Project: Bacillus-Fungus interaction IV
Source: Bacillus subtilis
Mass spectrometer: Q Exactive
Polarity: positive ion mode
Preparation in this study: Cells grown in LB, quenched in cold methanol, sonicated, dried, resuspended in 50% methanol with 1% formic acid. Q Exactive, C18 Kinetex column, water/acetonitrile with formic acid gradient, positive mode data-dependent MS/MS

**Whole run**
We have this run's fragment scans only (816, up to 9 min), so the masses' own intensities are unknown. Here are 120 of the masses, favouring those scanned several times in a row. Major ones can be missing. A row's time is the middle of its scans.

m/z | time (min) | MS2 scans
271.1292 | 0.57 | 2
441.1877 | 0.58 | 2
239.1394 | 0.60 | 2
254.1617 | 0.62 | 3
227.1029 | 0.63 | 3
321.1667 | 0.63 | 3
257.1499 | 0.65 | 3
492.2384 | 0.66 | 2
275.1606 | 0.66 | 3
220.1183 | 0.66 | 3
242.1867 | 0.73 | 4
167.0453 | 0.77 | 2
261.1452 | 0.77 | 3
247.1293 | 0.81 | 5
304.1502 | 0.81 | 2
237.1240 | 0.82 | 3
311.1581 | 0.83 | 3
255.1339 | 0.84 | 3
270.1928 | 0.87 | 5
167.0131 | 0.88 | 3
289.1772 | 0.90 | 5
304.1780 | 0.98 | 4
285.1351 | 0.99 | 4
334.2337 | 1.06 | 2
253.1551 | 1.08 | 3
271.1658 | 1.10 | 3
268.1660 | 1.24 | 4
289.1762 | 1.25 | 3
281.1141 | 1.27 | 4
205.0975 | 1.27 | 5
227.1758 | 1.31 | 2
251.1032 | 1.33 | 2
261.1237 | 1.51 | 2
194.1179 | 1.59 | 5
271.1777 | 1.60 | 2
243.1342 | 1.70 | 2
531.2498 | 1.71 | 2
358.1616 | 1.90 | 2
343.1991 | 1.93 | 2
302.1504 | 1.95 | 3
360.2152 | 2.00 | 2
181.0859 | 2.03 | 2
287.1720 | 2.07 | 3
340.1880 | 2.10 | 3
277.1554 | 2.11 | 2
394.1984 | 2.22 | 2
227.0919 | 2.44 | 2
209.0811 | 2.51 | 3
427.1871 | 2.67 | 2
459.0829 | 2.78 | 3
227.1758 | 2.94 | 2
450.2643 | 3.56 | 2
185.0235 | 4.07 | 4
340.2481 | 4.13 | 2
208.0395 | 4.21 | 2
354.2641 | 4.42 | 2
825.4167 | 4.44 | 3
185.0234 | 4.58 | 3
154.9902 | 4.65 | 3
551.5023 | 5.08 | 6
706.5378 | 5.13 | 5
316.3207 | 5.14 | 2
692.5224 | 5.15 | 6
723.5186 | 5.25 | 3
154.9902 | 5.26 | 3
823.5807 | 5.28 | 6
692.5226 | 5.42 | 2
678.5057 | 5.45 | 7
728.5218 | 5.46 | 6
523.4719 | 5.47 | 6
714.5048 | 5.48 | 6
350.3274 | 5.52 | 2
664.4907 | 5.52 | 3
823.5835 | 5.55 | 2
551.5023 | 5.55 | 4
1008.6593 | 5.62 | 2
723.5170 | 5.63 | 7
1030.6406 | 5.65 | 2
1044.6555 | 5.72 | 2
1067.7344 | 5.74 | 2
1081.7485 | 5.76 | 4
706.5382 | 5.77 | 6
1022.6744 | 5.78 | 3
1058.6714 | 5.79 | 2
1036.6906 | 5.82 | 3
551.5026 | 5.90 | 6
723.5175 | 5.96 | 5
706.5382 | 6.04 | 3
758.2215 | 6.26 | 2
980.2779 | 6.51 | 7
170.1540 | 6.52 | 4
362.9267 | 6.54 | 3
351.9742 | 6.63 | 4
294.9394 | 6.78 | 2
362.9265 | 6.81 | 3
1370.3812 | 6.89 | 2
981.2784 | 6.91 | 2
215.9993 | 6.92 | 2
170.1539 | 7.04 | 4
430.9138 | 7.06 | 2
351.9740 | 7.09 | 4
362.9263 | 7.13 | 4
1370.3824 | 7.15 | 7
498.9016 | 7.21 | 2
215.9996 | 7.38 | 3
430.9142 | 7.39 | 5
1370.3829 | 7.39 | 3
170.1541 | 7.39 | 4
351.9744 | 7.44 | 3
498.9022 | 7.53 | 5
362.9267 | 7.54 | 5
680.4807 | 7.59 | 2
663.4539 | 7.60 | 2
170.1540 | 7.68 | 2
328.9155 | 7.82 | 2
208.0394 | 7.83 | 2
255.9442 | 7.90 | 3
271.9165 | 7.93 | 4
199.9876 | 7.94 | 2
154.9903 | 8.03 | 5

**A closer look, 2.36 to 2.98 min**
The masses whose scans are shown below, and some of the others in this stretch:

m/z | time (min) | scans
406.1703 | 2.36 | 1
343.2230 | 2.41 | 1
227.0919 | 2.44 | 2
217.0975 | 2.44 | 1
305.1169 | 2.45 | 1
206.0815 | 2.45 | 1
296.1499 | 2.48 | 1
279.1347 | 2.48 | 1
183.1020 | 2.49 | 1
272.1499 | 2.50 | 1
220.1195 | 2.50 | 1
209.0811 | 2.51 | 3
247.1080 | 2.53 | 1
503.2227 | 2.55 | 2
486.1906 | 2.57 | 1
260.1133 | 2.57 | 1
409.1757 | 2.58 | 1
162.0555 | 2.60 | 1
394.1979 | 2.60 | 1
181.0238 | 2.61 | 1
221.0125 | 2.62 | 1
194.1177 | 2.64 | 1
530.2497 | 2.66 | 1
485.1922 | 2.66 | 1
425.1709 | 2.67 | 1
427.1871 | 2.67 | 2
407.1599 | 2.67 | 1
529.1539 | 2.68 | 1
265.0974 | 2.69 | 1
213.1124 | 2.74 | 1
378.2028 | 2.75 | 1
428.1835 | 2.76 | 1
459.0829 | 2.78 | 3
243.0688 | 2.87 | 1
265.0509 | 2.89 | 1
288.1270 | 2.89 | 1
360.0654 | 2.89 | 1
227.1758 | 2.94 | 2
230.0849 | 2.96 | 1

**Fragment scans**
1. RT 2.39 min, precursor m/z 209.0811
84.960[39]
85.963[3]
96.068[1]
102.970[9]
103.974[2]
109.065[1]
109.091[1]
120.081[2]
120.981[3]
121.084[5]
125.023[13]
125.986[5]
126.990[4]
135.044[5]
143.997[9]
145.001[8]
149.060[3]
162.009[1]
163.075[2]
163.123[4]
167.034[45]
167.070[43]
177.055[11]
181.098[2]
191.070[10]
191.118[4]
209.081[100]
The ion is C11H13O4+. This ion alone may not settle the call. Estimated probability 0.98.

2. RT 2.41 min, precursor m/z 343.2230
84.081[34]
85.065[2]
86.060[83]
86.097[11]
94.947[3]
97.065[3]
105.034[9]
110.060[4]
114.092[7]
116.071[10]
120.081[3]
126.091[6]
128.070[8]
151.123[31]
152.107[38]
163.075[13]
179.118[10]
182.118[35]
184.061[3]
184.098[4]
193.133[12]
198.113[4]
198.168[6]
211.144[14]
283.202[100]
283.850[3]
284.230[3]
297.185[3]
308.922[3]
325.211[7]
Assigned ions: 283.202 C15H27N2O3+, 86.060 C4H8NO+. C17H31N2O5+; most likely C17H30N2O5 as [M+H]+. No structure assigned. Estimated probability 0.78.

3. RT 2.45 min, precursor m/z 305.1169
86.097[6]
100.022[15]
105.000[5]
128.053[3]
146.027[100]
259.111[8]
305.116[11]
C12H21N2O5S+; most likely C12H20N2O5S as [M+H]+. No structure assigned. Estimated probability 0.99. Class: Carboxylic acids and derivatives.

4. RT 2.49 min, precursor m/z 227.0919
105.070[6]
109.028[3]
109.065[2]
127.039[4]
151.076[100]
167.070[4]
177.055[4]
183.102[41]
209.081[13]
C11H15O5+; most likely C11H14O5 as [M+H]+. No structure assigned. Estimated probability 0.88.
Chance of each structure for C11H14O5 [M+H]+:
COC1=CC(=O)OC2(C)OCC(C)C(O)=C12 (0.18)
Sarracenin, COC(=O)C1=COC2OC3CC1C2C(C)O3 (0.11)
COC(=O)C1=COC2OC3OC(C)CC2C13 (0.06)
COC(=O)C1=COC(C)C2COC(=O)CC12 (0.03)
not listed (0.62)

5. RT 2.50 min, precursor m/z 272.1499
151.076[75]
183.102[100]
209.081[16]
C13H22NO5+; most likely C13H18O5 as [M+NH4]+. No structure assigned. Estimated probability 0.89.

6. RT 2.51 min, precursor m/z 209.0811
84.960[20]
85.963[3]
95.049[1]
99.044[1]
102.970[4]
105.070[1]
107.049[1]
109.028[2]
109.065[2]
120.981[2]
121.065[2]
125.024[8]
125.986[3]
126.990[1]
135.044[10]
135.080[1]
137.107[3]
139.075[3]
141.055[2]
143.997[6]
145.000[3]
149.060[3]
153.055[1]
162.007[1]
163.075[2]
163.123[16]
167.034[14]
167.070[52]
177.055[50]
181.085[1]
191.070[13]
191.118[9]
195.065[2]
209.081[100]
The ion is C11H13O4+. Estimated probability 1.00.

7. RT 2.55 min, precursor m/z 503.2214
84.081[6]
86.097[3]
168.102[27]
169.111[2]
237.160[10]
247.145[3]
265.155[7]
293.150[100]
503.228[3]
Small ions: 84.081 C5H10N+. Ranked ion formulas (unconfirmed): C26H35N2O6S+, score 0.13. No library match.

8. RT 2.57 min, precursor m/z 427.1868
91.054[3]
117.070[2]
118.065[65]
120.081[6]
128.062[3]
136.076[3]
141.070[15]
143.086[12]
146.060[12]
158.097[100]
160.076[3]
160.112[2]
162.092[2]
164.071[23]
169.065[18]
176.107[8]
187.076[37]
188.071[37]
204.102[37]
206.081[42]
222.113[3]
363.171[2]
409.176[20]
C23H27N2O6+; most likely C23H26N2O6 as [M+H]+. No structure assigned. Estimated probability 0.94.

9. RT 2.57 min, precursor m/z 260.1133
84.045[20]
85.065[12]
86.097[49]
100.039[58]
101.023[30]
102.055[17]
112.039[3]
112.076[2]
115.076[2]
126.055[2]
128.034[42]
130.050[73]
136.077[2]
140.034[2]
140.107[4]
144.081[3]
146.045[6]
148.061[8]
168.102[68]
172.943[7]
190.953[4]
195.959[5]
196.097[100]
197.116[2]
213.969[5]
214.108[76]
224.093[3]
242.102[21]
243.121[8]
Assigned ions: 214.108 C10H16NO4+, 196.097 C10H14NO3+, 130.050 C5H8NO3+. C11H18NO6+; most likely C11H17NO6 as [M+H]+. No structure assigned. Estimated probability 0.99.
Chance of each structure for C11H17NO6 [M+H]+:
CC(C)CC(NC(=O)C(=O)CCC(=O)O)C(=O)O (in silico) (0.07)
CCC(C)C(NC(=O)C(=O)CCC(=O)O)C(=O)O (in silico) (0.04)
not listed (0.89)

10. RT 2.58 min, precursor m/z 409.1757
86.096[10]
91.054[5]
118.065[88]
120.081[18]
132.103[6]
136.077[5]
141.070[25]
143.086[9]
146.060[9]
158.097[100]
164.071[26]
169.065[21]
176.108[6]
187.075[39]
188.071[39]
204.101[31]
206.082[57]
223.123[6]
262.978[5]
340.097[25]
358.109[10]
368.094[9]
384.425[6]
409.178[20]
Fragment formulas: 158.097 C11H12N+, 118.065 C8H8N+. The ion is C23H25N2O5+. Estimated probability 0.94.

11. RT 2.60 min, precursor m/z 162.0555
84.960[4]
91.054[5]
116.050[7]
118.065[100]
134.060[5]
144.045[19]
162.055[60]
Losses: H2O (water) to 144.045, CO2 (carbon dioxide) to 118.065, CH2O2 (formic acid (or H2O + CO)) to 116.050. C9H7NO2, seen as [M+H]+. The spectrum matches Indole-3-carboxylic acid, O=C(O)c1c[nH]c2ccccc12 (MSI level 2).

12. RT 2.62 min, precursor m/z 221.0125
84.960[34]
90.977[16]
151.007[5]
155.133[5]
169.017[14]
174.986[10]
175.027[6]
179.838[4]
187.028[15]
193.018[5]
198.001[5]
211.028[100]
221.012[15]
Likely calcium adduct ion: CaC9H9O4+. Estimated probability 0.63.

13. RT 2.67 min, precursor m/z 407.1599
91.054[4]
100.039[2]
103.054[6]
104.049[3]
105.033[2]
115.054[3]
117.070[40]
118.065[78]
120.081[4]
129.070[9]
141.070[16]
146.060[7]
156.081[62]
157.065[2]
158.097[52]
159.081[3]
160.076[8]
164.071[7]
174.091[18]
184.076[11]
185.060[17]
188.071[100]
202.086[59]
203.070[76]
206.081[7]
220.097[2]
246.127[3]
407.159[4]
The ion is C23H23N2O5+. This ion alone may not settle the call. Estimated probability 0.93.

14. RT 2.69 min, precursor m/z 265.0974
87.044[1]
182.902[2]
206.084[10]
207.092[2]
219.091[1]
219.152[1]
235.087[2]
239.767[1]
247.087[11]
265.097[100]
Precursor loses H2O to 247.087, CH2O to 235.087, CH2O2 to 219.091. Fragment formulas: 247.087 C16H11N2O+, 235.087 C15H11N2O+, 219.091 C15H11N2+, 207.092 C14H11N2+. [M+H]+ of C16H12N2O2, probably Perlolyrine, OCc1ccc(-c2nccc3c2[nH]c2ccccc23)o1. Estimated probability 0.71.
Chance of each structure for C16H12N2O2 [M+H]+:
Perlolyrine, OCc1ccc(-c2nccc3c2[nH]c2ccccc23)o1 (0.71)
not listed (0.29)

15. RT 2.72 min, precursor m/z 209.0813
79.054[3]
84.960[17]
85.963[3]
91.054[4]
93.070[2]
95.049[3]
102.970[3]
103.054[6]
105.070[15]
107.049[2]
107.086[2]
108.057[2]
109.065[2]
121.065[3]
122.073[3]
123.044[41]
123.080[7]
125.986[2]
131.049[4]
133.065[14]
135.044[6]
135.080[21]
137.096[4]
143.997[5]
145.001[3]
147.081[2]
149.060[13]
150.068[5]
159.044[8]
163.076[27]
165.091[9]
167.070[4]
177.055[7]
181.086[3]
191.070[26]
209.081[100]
Assigned product ions: 191.070 C11H11O3+, 163.076 C10H11O2+, 123.044 C7H7O2+. The ion is C11H13O4+. Estimated probability 1.00.

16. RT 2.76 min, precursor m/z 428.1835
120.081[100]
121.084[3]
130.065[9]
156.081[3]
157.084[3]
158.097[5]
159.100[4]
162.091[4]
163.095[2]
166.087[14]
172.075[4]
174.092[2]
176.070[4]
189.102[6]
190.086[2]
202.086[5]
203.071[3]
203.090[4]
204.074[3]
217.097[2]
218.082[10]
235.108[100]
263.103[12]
[M+H]+ of C22H25N3O6; probably Asp-Phe-Phe, NC(CC(=O)O)C(=O)NC(Cc1ccccc1)C(=O)NC(Cc1ccccc1)C(=O)O or a near isomer. Estimated probability 0.73.

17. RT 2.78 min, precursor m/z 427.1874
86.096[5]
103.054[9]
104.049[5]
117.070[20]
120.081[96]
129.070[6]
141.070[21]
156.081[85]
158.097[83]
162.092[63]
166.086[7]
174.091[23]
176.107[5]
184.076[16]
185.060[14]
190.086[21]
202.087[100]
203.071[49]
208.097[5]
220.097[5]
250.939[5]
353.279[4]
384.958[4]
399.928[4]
C23H27N2O6+; most likely C23H26N2O6 as [M+H]+. No structure assigned. Estimated probability 0.97.

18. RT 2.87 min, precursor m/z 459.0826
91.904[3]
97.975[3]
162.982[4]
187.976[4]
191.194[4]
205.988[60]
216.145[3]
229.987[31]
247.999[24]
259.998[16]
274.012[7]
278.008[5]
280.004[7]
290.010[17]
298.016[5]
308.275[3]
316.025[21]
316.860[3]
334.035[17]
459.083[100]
Ranked ion formulas (unconfirmed): C19H20N2NaO8S+, score 0.15. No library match.

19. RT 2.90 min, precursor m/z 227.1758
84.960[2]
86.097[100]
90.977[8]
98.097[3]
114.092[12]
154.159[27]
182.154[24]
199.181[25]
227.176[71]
Precursor loses CO to 199.181, CH3NO to 182.154. Peaks explained: 199.181 C11H23N2O+, 182.154 C11H20NO+, 154.159 C10H20N+, 86.097 C5H12N+. Tentatively Cyclo(L-leucyl-leucyl), CC(C)CC1NC(=O)C(CC(C)C)NC1=O or a related isomer (C12H22N2O2, [M+H]+). Estimated probability 0.50.

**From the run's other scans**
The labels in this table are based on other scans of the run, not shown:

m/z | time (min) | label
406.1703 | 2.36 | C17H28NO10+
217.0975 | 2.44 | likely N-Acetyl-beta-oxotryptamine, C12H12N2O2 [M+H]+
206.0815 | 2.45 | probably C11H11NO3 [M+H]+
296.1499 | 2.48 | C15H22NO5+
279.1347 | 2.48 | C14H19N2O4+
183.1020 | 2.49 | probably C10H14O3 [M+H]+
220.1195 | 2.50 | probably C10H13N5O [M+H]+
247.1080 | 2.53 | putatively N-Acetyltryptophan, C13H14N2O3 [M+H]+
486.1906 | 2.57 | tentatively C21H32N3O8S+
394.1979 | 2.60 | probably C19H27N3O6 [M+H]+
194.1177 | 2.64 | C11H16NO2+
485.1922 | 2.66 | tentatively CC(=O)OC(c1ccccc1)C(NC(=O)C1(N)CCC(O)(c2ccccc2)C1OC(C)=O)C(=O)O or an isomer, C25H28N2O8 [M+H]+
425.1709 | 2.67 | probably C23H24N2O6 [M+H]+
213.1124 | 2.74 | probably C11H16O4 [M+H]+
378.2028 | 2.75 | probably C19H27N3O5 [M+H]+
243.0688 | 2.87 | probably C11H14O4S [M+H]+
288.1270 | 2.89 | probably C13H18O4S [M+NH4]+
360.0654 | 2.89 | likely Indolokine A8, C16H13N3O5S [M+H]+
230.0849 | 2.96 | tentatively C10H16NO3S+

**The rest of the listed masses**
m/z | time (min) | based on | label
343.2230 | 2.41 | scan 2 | probably C17H30N2O5 [M+H]+
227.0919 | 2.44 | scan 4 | probably C11H14O5 [M+H]+
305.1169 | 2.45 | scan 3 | probably C12H20N2O5S [M+H]+
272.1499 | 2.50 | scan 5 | probably C13H18O5 [M+NH4]+
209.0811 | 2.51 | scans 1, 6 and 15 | probably C11H13O4+
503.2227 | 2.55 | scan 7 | unknown
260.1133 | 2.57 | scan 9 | probably C11H17NO6 [M+H]+
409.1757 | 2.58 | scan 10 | C23H25N2O5+
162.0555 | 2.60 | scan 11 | putatively Indole-3-carboxylic acid, C9H7NO2 [M+H]+
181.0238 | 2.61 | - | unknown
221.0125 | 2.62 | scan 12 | probably a calcium adduct ion
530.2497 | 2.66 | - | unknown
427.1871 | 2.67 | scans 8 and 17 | probably C23H26N2O6 [M+H]+
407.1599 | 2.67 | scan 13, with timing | probably [M+H-H2O]+ of the molecule that gives 425.1709 (C23H24N2O6)
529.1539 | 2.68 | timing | probably [M+2Na-H]+ of the molecule that gives 485.1922 (C25H28N2O8)
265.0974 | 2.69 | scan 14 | likely Perlolyrine, C16H12N2O2 [M+H]+
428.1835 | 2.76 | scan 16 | likely Asp-Phe-Phe or an isomer, C22H25N3O6 [M+H]+
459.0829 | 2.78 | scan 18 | unknown
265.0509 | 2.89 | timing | probably [M+Na]+ of the molecule that gives 243.0688 (C11H14O4S)
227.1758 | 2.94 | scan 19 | tentatively Cyclo(L-leucyl-leucyl) or an isomer, C12H22N2O2 [M+H]+

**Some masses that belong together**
- At 2.66 min, 2 masses probably come from one molecule, tentatively CC(=O)OC(c1ccccc1)C(NC(=O)C1(N)CCC(O)(c2ccccc2)C1OC(C)=O)C(=O)O or an isomer (C25H28N2O8): 485.1922 [M+H]+ and 529.1539 [M+2Na-H]+.
- At 2.67 min, 2 masses probably come from one molecule, C23H24N2O6: 425.1709 [M+H]+ and 407.1599 [M+H-H2O]+.
- At 2.87 min, 2 masses probably come from one molecule, C11H14O4S: 243.0688 [M+H]+ and 265.0509 [M+Na]+.